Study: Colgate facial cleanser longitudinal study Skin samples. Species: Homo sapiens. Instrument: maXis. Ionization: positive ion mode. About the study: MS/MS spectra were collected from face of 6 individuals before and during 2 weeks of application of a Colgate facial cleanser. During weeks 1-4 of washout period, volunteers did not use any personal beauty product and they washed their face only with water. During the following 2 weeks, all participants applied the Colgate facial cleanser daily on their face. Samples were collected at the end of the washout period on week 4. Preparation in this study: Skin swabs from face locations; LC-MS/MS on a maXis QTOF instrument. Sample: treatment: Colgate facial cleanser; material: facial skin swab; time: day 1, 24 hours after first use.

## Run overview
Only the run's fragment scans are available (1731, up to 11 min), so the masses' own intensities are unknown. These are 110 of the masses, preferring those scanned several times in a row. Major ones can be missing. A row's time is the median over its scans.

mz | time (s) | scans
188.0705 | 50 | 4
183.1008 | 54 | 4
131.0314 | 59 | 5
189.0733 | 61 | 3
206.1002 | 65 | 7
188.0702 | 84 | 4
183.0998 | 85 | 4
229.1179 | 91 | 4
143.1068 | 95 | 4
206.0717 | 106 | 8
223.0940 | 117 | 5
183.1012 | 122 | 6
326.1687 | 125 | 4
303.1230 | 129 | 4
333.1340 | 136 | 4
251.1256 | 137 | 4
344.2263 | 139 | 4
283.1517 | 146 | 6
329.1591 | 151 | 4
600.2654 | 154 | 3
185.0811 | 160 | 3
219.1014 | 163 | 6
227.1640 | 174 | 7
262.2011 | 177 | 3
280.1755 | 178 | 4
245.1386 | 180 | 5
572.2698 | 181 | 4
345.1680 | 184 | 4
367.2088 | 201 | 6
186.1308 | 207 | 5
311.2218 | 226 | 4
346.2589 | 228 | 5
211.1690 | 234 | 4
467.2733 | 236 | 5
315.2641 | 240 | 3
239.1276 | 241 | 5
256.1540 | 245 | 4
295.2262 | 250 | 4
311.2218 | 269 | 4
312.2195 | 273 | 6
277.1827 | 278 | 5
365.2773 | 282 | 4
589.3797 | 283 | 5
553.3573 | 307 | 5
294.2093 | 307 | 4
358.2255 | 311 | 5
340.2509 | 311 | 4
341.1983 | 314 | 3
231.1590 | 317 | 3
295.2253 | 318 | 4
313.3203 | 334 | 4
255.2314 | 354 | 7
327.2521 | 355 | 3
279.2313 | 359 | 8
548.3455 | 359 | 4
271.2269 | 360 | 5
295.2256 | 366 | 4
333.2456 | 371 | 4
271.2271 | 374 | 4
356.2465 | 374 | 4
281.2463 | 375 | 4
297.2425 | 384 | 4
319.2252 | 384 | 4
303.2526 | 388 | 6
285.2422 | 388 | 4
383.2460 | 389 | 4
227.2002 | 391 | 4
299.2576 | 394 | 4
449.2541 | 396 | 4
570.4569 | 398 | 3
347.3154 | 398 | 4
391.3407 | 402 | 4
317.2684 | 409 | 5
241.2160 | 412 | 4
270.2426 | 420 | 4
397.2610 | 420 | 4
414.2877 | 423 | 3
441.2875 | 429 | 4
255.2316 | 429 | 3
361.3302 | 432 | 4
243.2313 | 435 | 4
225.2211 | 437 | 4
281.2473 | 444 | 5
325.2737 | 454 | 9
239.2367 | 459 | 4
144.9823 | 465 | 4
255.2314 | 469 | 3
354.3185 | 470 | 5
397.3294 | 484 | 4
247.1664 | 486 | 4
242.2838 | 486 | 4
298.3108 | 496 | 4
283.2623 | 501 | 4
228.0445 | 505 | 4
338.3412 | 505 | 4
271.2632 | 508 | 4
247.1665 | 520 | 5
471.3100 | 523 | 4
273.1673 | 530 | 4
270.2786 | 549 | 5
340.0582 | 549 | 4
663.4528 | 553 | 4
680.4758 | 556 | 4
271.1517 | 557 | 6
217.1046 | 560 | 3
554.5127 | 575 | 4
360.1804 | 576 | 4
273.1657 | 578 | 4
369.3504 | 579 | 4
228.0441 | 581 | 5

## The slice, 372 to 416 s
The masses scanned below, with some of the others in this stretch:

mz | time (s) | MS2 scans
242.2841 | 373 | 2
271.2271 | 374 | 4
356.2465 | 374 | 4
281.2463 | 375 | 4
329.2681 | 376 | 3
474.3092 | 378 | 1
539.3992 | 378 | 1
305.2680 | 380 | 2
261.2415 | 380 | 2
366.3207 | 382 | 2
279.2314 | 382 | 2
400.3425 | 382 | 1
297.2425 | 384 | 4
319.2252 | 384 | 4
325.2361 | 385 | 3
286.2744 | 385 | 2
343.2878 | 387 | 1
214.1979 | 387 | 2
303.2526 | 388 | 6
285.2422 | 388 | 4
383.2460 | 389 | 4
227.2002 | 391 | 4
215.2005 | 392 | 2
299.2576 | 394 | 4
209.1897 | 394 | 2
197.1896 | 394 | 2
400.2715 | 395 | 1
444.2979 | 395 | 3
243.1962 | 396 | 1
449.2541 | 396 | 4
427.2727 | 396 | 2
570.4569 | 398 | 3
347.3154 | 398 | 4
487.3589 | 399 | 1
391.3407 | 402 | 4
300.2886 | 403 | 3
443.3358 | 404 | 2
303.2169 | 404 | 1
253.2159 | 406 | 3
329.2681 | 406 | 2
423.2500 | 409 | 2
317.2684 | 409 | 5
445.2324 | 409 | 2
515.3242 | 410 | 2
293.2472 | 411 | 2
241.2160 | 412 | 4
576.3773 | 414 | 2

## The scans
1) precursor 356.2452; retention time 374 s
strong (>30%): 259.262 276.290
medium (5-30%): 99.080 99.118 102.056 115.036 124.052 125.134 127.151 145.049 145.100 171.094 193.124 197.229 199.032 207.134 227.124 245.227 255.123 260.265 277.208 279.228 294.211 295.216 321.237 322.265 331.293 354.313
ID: Mass differences fit SO3 to 276.290. Fragments with one fitting formula: 102.056 C4H8NO2+, 99.118 C7H15+.

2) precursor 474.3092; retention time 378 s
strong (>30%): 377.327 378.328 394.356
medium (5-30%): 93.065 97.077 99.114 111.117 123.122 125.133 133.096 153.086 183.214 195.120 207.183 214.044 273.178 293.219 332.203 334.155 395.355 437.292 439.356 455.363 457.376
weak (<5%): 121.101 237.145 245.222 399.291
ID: [M+NH4]+ of C21H44O8S; a weak lead is CCCCCCCCCCCCCOCCOCCOCCOCCOS(=O)(=O)O or something close to it. This ion alone may not settle the call.
Peaks: 377.327: C21H45O5+ (loss of H3NO3S); 195.120: C12H19S+; 125.133: C9H17+; 121.101: C9H13+; 111.117: C8H15+

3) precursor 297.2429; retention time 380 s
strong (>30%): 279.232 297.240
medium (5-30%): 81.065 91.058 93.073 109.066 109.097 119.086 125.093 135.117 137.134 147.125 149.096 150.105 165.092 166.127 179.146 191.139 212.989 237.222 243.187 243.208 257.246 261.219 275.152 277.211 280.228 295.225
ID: The ion is C18H33O3+.
Peaks: 297.240: C18H33O3+ (precursor); 279.232: C18H31O2+ (loss of H2O); 261.219: C18H29O+ (loss of 2 H2O); 237.222: C16H29O+ (loss of C2H4O2); 149.096: C10H13O+; 135.117: C10H15+; 119.086: C9H11+; 109.066: C7H9O+

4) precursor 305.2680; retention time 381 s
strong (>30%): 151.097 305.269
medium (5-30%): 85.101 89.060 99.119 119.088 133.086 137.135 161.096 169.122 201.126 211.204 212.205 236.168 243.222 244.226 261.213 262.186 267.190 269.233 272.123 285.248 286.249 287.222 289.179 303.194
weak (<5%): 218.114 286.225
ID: Ion C17H37O4+, likely [M+H]+ of C17H36O4; structure open.
Peaks: 305.269: C17H37O4+ (precursor); 211.204: C14H27O+; 151.097: C6H15O4+; 85.101: C6H13+

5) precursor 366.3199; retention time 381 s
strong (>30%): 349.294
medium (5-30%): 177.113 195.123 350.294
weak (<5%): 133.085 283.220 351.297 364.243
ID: Ion C19H44NO5+, likely [M+NH4]+ of C19H40O5; structure open.
Candidates for C19H40O5 [M+NH4]+, with the chance of each: 2-[2-[2-(2-undecoxyethoxy)ethoxy]ethoxy]ethanol, CCCCCCCCCCCOCCOCCOCCOCCO (16%); 2-[2-[2-[2-(9-methyldecoxy)ethoxy]ethoxy]ethoxy]ethanol, CC(C)CCCCCCCCOCCOCCOCCOCCO (6%); 2-[2-[2-[2-(8-methyldecoxy)ethoxy]ethoxy]ethoxy]ethanol, CCC(C)CCCCCCCOCCOCCOCCOCCO (4%); none of these (74%)
Peaks: 349.294: C19H41O5+ (loss of NH3); 195.123: C8H19O5+

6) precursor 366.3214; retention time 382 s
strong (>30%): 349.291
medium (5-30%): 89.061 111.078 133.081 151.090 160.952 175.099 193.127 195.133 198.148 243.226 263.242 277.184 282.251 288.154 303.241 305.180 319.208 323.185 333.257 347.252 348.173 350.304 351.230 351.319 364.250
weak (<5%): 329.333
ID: Tentative composition C19H44NO5+. This ion alone may not settle the call.

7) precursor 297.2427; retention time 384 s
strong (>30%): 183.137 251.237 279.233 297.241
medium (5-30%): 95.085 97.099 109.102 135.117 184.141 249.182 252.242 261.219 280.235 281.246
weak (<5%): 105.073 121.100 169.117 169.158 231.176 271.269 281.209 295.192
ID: The ion is C18H33O3+.
Peaks: 281.209: C17H29O3+ (loss of CH4); 279.233: C18H31O2+ (loss of H2O); 261.219: C18H29O+ (loss of 2 H2O); 251.237: C17H31O+ (loss of CH2O2); 231.176: C16H23O+; 183.137: C11H19O2+; 169.158: C11H21O+; 135.117: C10H15+; 109.102: C8H13+; 95.085: C7H11+

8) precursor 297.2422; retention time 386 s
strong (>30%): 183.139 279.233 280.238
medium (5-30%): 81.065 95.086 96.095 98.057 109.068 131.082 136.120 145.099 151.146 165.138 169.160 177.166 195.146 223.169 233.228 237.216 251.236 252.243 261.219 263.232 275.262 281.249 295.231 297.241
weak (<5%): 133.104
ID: The ion is C18H33O3+.
Peaks: 297.241: C18H33O3+ (precursor); 279.233: C18H31O2+ (loss of H2O); 261.219: C18H29O+ (loss of 2 H2O); 251.236: C17H31O+ (loss of CH2O2); 233.228: C17H29+ (loss of CH2O2 + H2O); 223.169: C14H23O2+ (loss of C4H10O); 95.086: C7H11+

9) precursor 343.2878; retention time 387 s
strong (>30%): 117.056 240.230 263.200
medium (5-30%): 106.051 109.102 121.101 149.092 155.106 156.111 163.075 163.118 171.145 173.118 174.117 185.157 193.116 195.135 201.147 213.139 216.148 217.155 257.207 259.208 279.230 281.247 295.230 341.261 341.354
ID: Fragments with one fitting formula: 121.101 C9H13+, 109.102 C8H13+.

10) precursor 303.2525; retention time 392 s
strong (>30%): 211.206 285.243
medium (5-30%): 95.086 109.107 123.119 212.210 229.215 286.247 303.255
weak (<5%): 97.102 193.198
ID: Lipid MG 14:0 (C17H34O4, [M+H]+), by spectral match.
Peaks: 303.255: C17H35O4+ (precursor); 285.243: C17H33O3+ (loss of H2O); 229.215: C14H29O2+ (loss of C3H6O2); 211.206: C14H27O+ (loss of C3H8O3); 97.102: C7H13+; 95.086: C7H11+

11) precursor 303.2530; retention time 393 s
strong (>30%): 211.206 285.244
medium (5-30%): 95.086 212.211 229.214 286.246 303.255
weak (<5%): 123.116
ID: MG 14:0, C17H34O4, [M+H]+ (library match). Branching and the place of the chain on the backbone are not determined.
Peaks: 303.255: C17H35O4+ (precursor); 285.244: C17H33O3+ (loss of H2O); 211.206: C14H27O+ (loss of C3H8O3); 123.116: C9H15+; 95.086: C7H11+

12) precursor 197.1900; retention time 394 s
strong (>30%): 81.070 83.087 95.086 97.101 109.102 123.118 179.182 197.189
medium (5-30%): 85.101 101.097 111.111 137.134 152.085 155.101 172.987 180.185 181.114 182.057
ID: The ion is C13H25O+.
Peaks: 197.189: C13H25O+ (precursor); 137.134: C10H17+ (loss of C3H8O); 123.118: C9H15+ (loss of C4H10O); 109.102: C8H13+ (loss of C5H12O); 97.101: C7H13+; 95.086: C7H11+; 85.101: C6H13+; 83.087: C6H11+; 81.070: C6H9+

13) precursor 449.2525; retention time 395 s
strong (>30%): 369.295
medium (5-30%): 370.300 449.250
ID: Likely 2-[2-(2-tetradecoxyethoxy)ethoxy]ethyl hydrogen sulfate, CCCCCCCCCCCCCCOCCOCCOCCOS(=O)(=O)O or a close isomer (C20H42O7S, [M+Na]+).
Peaks: 449.250: C20H42NaO7S+ (precursor); 369.295: C20H42NaO4+ (loss of SO3)

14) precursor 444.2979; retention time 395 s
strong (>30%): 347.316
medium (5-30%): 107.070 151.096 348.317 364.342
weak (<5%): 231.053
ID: Comes out with scan 13, and the two masses fit one molecule, C20H42O7S, as [M+Na]+ there and [M+NH4]+ here. So this ion is probably C20H46NO7S+.
Candidates for C20H42O7S [M+NH4]+, with the chance of each: 2-[2-(2-tetradecoxyethoxy)ethoxy]ethyl hydrogen sulfate, CCCCCCCCCCCCCCOCCOCCOCCOS(=O)(=O)O (50%); none of these (50%)
Peaks: 347.316: C20H43O4+ (loss of H3NO3S); 231.053: C6H15O7S+; 151.096: C6H15O4+; 107.070: C4H11O3+

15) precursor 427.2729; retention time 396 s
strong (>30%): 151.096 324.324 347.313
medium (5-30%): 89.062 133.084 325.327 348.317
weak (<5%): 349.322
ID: Elutes with scan 13, and the two masses fit one molecule, C20H42O7S, as [M+Na]+ there and [M+H]+ here. The ion is then C20H43O7S+.
Peaks: 347.313: C20H43O4+ (loss of SO3); 151.096: C6H15O4+

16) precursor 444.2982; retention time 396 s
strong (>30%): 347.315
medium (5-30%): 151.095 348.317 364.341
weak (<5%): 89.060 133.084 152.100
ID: Appears at about the same time as scan 13, and together they fit one molecule, C20H42O7S, as [M+Na]+ there and [M+NH4]+ here. The ion is then C20H46NO7S+.
Candidates for C20H42O7S [M+NH4]+, with the chance of each: 2-[2-(2-tetradecoxyethoxy)ethoxy]ethyl hydrogen sulfate, CCCCCCCCCCCCCCOCCOCCOCCOS(=O)(=O)O (50%); none of these (50%)
Peaks: 347.315: C20H43O4+ (loss of H3NO3S); 151.095: C6H15O4+; 89.060: C4H9O2+

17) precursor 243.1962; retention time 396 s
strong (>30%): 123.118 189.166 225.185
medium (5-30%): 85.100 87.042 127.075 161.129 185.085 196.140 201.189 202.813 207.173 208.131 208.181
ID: Tentative composition C14H27O3+. Possibly formed in the source.
Peaks: 225.185: C14H25O2+ (loss of H2O); 207.173: C14H23O+ (loss of 2 H2O); 127.075: C7H11O2+; 123.118: C9H15+; 85.100: C6H13+

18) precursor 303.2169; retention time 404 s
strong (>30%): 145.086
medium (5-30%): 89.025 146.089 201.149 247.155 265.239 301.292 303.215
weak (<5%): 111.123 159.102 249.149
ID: Tentative composition C16H31O5+. This scan alone may not settle the call.
Peaks: 303.215: C16H31O5+ (precursor); 247.155: C12H23O5+ (loss of C4H8); 201.149: C11H21O3+; 159.102: C8H15O3+; 145.086: C7H13O3+

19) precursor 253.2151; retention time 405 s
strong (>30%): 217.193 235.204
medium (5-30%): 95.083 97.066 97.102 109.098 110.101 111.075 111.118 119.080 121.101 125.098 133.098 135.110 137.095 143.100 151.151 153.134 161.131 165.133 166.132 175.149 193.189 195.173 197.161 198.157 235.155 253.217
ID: The ion is C16H29O2+.
Peaks: 253.217: C16H29O2+ (precursor); 235.204: C16H27O+ (loss of H2O); 217.193: C16H25+ (loss of 2 H2O); 195.173: C13H23O+ (loss of C3H6O); 175.149: C13H19+; 137.095: C9H13O+; 121.101: C9H13+; 97.102: C7H13+

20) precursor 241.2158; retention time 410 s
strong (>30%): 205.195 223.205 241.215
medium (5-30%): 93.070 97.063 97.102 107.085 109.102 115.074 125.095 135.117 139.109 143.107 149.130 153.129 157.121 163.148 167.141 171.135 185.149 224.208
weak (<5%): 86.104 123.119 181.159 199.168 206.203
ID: Ion C15H29O2+, likely [M+H]+ of C15H28O2; structure open.
Peaks: 241.215: C15H29O2+ (precursor); 223.205: C15H27O+ (loss of H2O); 205.195: C15H25+ (loss of 2 H2O); 199.168: C12H23O2+ (loss of C3H6); 181.159: C12H21O+ (loss of C3H8O); 163.148: C12H19+; 157.121: C9H17O2+ (loss of C6H12); 143.107: C8H15O2+ (loss of C7H14); 125.095: C8H13O+; 115.074: C6H11O2+; 109.102: C8H13+; 107.085: C8H11+; 97.102: C7H13+; 93.070: C7H9+

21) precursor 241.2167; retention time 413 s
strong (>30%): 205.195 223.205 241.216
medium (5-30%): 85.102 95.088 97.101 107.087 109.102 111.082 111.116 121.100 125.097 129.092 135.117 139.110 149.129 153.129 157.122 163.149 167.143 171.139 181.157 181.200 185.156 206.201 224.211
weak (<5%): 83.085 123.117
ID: Ion C15H29O2+, likely [M+H]+ of C15H28O2; structure open.
Peaks: 241.216: C15H29O2+ (precursor); 223.205: C15H27O+ (loss of H2O); 205.195: C15H25+ (loss of 2 H2O); 181.157: C12H21O+ (loss of C3H8O); 167.143: C11H19O+ (loss of C4H10O); 163.149: C12H19+; 157.122: C9H17O2+ (loss of C6H12); 129.092: C7H13O2+; 125.097: C8H13O+; 123.117: C9H15+; 121.100: C9H13+; 111.116: C8H15+; 109.102: C8H13+; 97.101: C7H13+; 85.102: C6H13+; 83.085: C6H11+

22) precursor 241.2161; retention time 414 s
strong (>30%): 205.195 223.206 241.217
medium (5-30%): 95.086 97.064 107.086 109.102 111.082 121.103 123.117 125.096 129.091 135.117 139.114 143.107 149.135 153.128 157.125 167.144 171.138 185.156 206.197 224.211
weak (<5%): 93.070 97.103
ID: Ion C15H29O2+, likely [M+H]+ of C15H28O2; structure open.
Peaks: 241.217: C15H29O2+ (precursor); 223.206: C15H27O+ (loss of H2O); 205.195: C15H25+ (loss of 2 H2O); 171.138: C10H19O2+ (loss of C5H10); 153.128: C10H17O+ (loss of C5H12O); 143.107: C8H15O2+ (loss of C7H14); 129.091: C7H13O2+; 125.096: C8H13O+; 123.117: C9H15+; 109.102: C8H13+; 107.086: C8H11+; 97.064: C6H9O+; 95.086: C7H11+; 93.070: C7H9+

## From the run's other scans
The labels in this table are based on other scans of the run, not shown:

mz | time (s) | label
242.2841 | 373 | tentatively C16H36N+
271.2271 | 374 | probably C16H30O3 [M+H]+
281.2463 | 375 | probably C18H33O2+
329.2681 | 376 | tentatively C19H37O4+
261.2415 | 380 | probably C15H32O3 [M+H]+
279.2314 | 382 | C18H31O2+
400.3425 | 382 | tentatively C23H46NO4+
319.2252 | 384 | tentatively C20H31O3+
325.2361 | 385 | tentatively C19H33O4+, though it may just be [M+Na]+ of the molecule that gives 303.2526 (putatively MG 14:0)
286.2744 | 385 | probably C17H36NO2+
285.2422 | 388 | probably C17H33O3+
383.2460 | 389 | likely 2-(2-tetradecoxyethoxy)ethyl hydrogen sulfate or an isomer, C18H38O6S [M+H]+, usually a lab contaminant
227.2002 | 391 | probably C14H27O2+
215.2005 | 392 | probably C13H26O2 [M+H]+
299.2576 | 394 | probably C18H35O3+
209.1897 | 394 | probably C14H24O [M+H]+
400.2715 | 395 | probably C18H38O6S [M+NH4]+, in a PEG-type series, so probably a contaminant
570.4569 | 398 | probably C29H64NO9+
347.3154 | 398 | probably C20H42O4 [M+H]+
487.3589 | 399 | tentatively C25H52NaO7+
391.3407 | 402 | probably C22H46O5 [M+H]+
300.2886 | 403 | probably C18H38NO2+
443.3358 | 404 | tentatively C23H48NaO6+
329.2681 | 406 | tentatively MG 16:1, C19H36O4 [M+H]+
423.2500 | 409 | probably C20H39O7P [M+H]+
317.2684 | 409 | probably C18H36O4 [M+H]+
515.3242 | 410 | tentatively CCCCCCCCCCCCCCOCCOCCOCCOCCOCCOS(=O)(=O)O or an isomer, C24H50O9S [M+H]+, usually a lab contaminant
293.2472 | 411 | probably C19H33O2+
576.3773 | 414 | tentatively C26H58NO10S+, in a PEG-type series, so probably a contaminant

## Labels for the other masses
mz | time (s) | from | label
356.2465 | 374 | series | probably an ethoxylated polymer, one of a series 44.026 Da apart in neutral mass
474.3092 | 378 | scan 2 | tentatively CCCCCCCCCCCCCOCCOCCOCCOCCOS(=O)(=O)O or an isomer, C21H44O8S [M+NH4]+, usually a lab contaminant
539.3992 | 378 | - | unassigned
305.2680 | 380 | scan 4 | probably C17H36O4 [M+H]+
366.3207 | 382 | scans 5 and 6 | probably C19H40O5 [M+NH4]+
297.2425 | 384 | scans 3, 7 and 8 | C18H33O3+
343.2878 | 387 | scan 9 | unassigned
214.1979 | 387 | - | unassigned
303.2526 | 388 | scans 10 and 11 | putatively MG 14:0, C17H34O4 [M+H]+
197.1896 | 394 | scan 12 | C13H25O+
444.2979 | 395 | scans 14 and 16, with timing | probably [M+NH4]+ of the molecule that gives 449.2541 (C20H42O7S), usually a lab contaminant
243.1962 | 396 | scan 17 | tentatively C14H27O3+
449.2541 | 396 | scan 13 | likely 2-[2-(2-tetradecoxyethoxy)ethoxy]ethyl hydrogen sulfate or an isomer, C20H42O7S [M+Na]+, usually a lab contaminant
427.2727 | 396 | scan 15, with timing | probably [M+H]+ of the molecule that gives 449.2541 (C20H42O7S), usually a lab contaminant
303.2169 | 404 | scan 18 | tentatively C16H31O5+
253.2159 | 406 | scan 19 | C16H29O2+
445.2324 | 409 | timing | probably [M+Na]+ of the molecule that gives 423.2500 (C20H39O7P)
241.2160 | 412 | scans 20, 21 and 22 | probably C15H28O2 [M+H]+

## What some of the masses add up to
- At 396 s, 3 masses probably come from one molecule, likely 2-[2-(2-tetradecoxyethoxy)ethoxy]ethyl hydrogen sulfate or an isomer (C20H42O7S), usually a lab contaminant: 449.2541 [M+Na]+, 427.2727 [M+H]+ and 444.2979 [M+NH4]+.
- At 409 s, 2 masses probably come from one molecule, C20H39O7P: 423.2500 [M+H]+ and 445.2324 [M+Na]+.